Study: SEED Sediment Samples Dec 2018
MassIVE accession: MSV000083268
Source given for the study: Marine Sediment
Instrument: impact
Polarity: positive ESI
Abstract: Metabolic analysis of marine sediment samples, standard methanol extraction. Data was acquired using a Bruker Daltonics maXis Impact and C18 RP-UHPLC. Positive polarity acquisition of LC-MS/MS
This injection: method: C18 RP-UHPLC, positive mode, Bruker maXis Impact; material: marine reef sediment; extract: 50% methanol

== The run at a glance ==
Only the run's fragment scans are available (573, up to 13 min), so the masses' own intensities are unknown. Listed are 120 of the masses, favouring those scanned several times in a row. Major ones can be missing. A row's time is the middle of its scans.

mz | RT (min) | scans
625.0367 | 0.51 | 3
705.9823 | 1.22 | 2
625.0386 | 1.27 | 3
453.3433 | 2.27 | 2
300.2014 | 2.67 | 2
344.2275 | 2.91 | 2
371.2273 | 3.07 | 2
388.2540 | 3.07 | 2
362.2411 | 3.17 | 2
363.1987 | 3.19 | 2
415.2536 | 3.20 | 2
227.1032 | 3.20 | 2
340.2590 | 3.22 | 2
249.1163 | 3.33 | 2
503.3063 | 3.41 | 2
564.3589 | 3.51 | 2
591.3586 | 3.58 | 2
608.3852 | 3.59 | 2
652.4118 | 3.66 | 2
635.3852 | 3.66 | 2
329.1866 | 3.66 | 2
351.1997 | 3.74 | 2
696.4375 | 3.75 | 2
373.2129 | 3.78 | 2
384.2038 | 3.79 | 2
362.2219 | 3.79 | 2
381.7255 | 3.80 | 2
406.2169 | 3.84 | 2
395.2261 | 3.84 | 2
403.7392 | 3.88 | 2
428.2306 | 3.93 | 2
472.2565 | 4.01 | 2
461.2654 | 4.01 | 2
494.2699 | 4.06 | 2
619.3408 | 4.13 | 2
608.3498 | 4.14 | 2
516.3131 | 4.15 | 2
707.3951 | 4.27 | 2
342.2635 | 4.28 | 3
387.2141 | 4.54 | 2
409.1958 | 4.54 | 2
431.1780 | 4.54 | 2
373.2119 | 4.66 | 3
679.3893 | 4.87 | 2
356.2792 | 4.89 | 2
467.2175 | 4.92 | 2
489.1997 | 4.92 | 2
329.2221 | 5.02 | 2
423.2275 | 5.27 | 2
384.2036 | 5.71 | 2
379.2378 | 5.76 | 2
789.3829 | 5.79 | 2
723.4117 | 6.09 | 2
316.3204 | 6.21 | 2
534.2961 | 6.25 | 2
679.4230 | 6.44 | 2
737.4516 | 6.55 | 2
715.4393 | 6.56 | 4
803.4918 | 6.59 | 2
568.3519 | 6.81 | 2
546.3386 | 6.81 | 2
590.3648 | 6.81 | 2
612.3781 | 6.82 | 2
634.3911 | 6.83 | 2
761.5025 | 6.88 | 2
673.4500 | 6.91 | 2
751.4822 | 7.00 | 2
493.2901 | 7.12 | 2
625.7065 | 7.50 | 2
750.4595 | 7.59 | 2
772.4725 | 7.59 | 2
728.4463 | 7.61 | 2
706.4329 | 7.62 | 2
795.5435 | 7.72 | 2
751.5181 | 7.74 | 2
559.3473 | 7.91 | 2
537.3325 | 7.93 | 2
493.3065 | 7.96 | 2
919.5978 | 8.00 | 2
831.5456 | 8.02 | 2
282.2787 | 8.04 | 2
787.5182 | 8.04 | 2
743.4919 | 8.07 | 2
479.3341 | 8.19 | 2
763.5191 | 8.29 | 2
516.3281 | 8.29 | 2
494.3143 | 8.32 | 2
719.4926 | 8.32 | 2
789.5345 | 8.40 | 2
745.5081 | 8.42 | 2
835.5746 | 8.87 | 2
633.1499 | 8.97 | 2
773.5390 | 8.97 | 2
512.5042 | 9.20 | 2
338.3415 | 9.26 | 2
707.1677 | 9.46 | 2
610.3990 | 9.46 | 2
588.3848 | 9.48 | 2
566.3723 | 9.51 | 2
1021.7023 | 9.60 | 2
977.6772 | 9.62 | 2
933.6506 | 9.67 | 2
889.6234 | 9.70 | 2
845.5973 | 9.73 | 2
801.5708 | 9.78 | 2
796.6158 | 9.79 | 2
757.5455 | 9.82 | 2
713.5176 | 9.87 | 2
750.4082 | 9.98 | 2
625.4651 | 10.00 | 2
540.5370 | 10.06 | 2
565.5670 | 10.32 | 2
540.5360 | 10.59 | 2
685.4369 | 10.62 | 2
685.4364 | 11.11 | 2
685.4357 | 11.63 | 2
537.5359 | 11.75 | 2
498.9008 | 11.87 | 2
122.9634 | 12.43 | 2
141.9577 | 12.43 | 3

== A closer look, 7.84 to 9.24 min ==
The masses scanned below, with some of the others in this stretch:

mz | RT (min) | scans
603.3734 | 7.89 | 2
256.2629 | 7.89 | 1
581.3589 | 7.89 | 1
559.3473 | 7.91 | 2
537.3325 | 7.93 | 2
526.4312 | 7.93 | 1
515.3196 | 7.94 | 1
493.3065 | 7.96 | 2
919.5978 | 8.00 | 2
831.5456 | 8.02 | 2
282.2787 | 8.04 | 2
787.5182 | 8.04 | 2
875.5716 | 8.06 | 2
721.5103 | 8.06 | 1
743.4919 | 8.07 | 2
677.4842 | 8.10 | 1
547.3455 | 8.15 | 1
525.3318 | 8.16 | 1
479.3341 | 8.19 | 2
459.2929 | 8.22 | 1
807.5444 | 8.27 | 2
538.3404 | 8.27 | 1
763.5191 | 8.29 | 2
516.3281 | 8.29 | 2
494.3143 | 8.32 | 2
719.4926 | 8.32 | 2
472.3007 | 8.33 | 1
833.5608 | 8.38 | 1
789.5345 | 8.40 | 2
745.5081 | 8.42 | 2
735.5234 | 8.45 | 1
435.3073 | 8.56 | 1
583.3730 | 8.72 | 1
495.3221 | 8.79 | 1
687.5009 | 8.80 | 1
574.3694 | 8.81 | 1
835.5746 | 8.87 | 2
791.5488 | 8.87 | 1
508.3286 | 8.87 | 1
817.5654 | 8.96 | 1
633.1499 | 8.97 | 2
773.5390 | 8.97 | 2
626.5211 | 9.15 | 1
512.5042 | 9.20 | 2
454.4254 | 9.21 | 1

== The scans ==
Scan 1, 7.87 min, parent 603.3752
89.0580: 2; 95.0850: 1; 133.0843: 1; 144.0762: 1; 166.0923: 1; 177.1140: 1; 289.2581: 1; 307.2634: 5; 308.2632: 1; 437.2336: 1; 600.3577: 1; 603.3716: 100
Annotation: Low-mass fragments fit 144.0762 C5H10N3O2+, 95.0850 C7H11+. No confident formula. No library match.

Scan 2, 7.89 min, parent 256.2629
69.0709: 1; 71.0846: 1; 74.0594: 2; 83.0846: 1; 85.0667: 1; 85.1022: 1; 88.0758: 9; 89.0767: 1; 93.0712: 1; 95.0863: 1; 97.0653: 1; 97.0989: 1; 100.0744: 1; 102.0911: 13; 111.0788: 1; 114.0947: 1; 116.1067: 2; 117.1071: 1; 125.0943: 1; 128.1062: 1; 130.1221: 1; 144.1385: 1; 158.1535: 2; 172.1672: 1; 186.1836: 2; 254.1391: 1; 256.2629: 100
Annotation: [M+H]+ of C16H33NO; probably Palmitamide, CCCCCCCCCCCCCCCC(N)=O or a near isomer. Class: Fatty Acyls.
Fragment ions:
m/z 256.2629 C16H34NO+ (precursor)
m/z 186.1836 C11H24NO+ loss of C5H10
m/z 158.1535 C9H20NO+ loss of C7H14
m/z 144.1385 C8H18NO+
m/z 130.1221 C7H16NO+
m/z 128.1062 C7H14NO+
m/z 116.1067 C6H14NO+
m/z 102.0911 C5H12NO+
m/z 100.0744 C5H10NO+
m/z 97.0653 C6H9O+
m/z 88.0758 C4H10NO+
m/z 83.0846 C6H11+
m/z 74.0594 C3H8NO+
m/z 71.0846 C5H11+

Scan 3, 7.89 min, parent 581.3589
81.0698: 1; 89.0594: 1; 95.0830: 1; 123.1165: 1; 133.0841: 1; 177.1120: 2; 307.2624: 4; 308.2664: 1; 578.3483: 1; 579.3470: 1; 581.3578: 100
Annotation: Low-mass fragments fit 123.1165 C9H15+, 89.0594 C4H9O2+, 81.0698 C6H9+. No confident formula. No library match.

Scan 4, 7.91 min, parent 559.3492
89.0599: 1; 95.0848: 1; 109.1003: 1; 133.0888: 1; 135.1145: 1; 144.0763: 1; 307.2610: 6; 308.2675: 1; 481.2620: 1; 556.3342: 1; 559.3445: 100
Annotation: Low-mass fragments fit 144.0763 C5H10N3O2+, 109.1003 C8H13+, 95.0848 C7H11+, 89.0599 C4H9O2+. Tentative formulas, best first: C30H47N4O6+ 0.19. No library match.

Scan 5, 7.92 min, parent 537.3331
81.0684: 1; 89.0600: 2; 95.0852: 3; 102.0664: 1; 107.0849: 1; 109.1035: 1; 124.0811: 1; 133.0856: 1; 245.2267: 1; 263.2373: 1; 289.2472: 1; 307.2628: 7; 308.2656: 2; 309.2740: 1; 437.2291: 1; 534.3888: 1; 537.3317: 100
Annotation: Low-mass fragments fit 133.0856 C6H13O3+, 107.0849 C8H11+, 95.0852 C7H11+. No confident formula. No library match.

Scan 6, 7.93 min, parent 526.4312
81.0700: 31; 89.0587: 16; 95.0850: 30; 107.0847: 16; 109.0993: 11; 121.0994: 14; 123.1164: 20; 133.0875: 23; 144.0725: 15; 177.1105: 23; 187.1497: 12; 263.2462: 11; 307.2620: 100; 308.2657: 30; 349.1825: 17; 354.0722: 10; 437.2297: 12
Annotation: Low-mass fragments fit 123.1164 C9H15+, 107.0847 C8H11+, 95.0850 C7H11+, 81.0700 C6H9+. No confident formula. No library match.

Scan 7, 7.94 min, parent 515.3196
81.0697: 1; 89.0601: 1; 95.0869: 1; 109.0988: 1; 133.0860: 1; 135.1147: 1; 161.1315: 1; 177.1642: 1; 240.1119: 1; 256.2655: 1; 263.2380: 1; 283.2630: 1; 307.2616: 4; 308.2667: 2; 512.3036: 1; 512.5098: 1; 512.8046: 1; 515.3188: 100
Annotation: Low-mass fragments fit 161.1315 C12H17+, 81.0697 C6H9+. No confident formula. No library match.

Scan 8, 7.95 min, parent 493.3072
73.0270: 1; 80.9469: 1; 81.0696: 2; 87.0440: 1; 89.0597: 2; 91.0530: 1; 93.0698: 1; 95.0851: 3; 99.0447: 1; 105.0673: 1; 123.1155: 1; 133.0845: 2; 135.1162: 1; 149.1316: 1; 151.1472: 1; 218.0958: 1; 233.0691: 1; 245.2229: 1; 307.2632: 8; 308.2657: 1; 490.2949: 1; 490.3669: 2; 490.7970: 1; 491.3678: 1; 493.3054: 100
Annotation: Ion formula probably C30H41N2O4+. A better scan would help confirm this.

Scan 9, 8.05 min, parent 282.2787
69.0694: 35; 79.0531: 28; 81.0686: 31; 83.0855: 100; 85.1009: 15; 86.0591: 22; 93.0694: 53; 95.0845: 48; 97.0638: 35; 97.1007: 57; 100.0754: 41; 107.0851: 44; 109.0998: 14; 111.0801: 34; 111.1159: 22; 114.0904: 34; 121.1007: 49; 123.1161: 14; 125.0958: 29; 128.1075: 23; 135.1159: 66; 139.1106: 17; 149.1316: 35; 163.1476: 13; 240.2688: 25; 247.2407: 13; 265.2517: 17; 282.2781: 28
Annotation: A weak lead: FA 18:1 amide, C18H35NO, [M+H]+.
Fragment ions:
m/z 282.2781 C18H36NO+ (precursor)
m/z 265.2517 C18H33O+ loss of NH3
m/z 247.2407 C18H31+ loss of H2O + NH3
m/z 149.1316 C11H17+
m/z 139.1106 C9H15O+
m/z 135.1159 C10H15+
m/z 125.0958 C8H13O+
m/z 123.1161 C9H15+
m/z 121.1007 C9H13+
m/z 114.0904 C6H12NO+
m/z 111.1159 C8H15+
m/z 111.0801 C7H11O+
m/z 109.0998 C8H13+
m/z 107.0851 C8H11+
m/z 100.0754 C5H10NO+
m/z 97.1007 C7H13+
m/z 97.0638 C6H9O+
m/z 95.0845 C7H11+
m/z 93.0694 C7H9+
m/z 86.0591 C4H8NO+
m/z 85.1009 C6H13+
m/z 83.0855 C6H11+
m/z 81.0686 C6H9+
m/z 79.0531 C6H7+
m/z 69.0694 C5H9+

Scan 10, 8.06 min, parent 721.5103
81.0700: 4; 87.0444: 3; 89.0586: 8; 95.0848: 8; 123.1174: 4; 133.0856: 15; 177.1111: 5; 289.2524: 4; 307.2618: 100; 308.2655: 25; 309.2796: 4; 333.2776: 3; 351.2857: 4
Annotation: [M+H]+ of C38H72O12; probably CCCCCC=CCC=CCCCCCCCC(=O)OCCOCCOCCOCCOCCOCCOCCOCCOCCOCCO or a near isomer.
Fragment ions:
m/z 307.2618 C20H35O2+
m/z 177.1111 C8H17O4+
m/z 133.0856 C6H13O3+
m/z 95.0848 C7H11+
m/z 89.0586 C4H9O2+

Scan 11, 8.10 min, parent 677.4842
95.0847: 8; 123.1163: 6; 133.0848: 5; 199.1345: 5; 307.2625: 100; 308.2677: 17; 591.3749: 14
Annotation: Low-mass fragments fit 123.1163 C9H15+, 95.0847 C7H11+. No confident formula. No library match.

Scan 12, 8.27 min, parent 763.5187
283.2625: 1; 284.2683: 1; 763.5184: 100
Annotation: [M+Na]+ of C38H76O13; probably CCCCCCCCCCCCCCCC(=O)OCCOCCOCCOCCOCCOCCOCCOCCOCCOCCOCCO or a near isomer.
Fragment ions:
m/z 763.5184 C38H76NaO13+ (precursor)
m/z 283.2625 C18H35O2+

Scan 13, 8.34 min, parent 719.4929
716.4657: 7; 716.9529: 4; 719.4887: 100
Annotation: Ion formula C36H72NaO12+; adduct and structure open. This ion alone may not settle the call.

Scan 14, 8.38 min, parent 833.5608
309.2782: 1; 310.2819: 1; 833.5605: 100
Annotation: [M+Na]+ of C42H82O14; a weak lead is CCCCCCCCC=CCCCCCCCC(=O)OCCOCCOCCOCCOCCOCCOCCOCCOCCOCCOCCOCCO or something close to it. This ion alone may not settle the call.
Fragment ions:
m/z 833.5605 C42H82NaO14+ (precursor)
m/z 309.2782 C20H37O2+

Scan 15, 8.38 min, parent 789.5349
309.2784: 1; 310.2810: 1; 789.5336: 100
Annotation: Ion formula C40H78NaO13+; adduct and structure open. This ion alone may not settle the call.

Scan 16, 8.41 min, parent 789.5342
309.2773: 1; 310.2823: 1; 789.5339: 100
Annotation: Ion formula C40H78NaO13+; adduct and structure open. This ion alone may not settle the call.

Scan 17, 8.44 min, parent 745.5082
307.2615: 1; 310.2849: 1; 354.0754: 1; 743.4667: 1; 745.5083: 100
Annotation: Ion C38H74NaO12+, likely [M+Na]+ of C38H74O12; structure open. This ion alone may not settle the call.
Fragment ions:
m/z 745.5083 C38H74NaO12+ (precursor)
m/z 307.2615 C20H35O2+

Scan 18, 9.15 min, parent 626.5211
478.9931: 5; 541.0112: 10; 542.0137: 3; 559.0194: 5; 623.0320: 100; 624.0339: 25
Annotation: Ion formula probably C33H72NO9+. Much of the strong signal is not assigned to this ion.

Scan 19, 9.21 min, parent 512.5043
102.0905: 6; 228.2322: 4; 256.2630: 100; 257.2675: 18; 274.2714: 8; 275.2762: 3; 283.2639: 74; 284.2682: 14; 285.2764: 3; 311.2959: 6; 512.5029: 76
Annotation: Ion formula C32H66NO3+; adduct and structure open. A better scan would help confirm this.

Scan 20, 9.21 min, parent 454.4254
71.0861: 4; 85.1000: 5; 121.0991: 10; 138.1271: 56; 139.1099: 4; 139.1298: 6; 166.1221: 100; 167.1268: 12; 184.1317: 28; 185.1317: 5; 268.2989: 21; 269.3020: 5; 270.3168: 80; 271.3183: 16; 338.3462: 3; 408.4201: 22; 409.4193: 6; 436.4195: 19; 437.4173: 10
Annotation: Low-mass fragments fit 166.1221 C10H16NO+, 138.1271 C9H16N+. No confident formula. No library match.

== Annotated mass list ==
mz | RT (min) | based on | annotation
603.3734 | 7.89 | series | likely an ethoxylated polymer, one of a series with steps of C2H4O
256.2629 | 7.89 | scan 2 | likely Palmitamide or an isomer, C16H33NO [M+H]+, usually a lab contaminant
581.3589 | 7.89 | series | likely an ethoxylated polymer, one of a series with steps of C2H4O
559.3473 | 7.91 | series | likely an ethoxylated polymer, one of a series with steps of C2H4O
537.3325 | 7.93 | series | likely an ethoxylated polymer, one of a series with steps of C2H4O
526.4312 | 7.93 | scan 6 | no label
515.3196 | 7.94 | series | likely an ethoxylated polymer, one of a series with steps of C2H4O
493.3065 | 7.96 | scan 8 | tentatively C30H41N2O4+
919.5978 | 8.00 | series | likely an ethoxylated polymer, one of a series with steps of C2H4O
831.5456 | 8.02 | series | likely an ethoxylated polymer, one of a series with steps of C2H4O
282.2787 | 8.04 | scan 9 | tentatively FA 18:1 amide, C18H35NO [M+H]+, usually a lab contaminant
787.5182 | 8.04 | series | likely an ethoxylated polymer, one of a series with steps of C2H4O
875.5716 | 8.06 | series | likely an ethoxylated polymer, one of a series with steps of C2H4O
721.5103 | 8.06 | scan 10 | likely CCCCCC=CCC=CCCCCCCCC(=O)OCCOCCOCCOCCOCCOCCOCCOCCOCCOCCO or an isomer, C38H72O12 [M+H]+, usually a lab contaminant
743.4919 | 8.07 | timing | probably [M+Na]+ of the molecule that gives 721.5103 (C38H72O12), usually a lab contaminant
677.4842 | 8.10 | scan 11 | no label
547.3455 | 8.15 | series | likely an ethoxylated polymer, one of a series with steps of C2H4O
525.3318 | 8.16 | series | likely an ethoxylated polymer, one of a series with steps of C2H4O
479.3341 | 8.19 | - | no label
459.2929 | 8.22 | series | likely an ethoxylated polymer, one of a series with steps of C2H4O
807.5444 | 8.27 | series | likely an ethoxylated polymer, one of a series with steps of C2H4O
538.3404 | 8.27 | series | likely an ethoxylated polymer, one of a series with steps of C2H4O
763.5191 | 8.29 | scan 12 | likely CCCCCCCCCCCCCCCC(=O)OCCOCCOCCOCCOCCOCCOCCOCCOCCOCCOCCO or an isomer, C38H76O13 [M+Na]+, usually a lab contaminant
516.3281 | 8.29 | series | likely an ethoxylated polymer, one of a series with steps of C2H4O
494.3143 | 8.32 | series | likely an ethoxylated polymer, one of a series with steps of C2H4O
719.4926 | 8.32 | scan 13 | probably C36H72NaO12+, in a PEG-type series, so probably a contaminant
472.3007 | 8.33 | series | likely an ethoxylated polymer, one of a series with steps of C2H4O
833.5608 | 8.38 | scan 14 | tentatively CCCCCCCCC=CCCCCCCCC(=O)OCCOCCOCCOCCOCCOCCOCCOCCOCCOCCOCCOCCO or an isomer, C42H82O14 [M+Na]+, usually a lab contaminant
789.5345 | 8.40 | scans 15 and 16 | probably C40H78NaO13+
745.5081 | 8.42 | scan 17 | probably C38H74O12 [M+Na]+
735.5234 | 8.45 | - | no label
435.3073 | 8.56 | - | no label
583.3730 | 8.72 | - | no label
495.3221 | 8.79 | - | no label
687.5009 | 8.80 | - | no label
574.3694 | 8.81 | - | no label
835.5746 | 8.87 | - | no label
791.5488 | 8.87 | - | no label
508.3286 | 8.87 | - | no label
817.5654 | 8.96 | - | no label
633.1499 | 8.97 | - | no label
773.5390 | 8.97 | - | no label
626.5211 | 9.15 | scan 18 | tentatively C33H72NO9+ (the spectrum may be mixed)
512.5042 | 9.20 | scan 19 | probably C32H66NO3+
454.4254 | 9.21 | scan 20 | no label

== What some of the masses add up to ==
- At 8.06 min, 2 masses probably come from one molecule, likely CCCCCC=CCC=CCCCCCCCC(=O)OCCOCCOCCOCCOCCOCCOCCOCCOCCOCCO or an isomer (C38H72O12), usually a lab contaminant: 721.5103 [M+H]+ and 743.4919 [M+Na]+.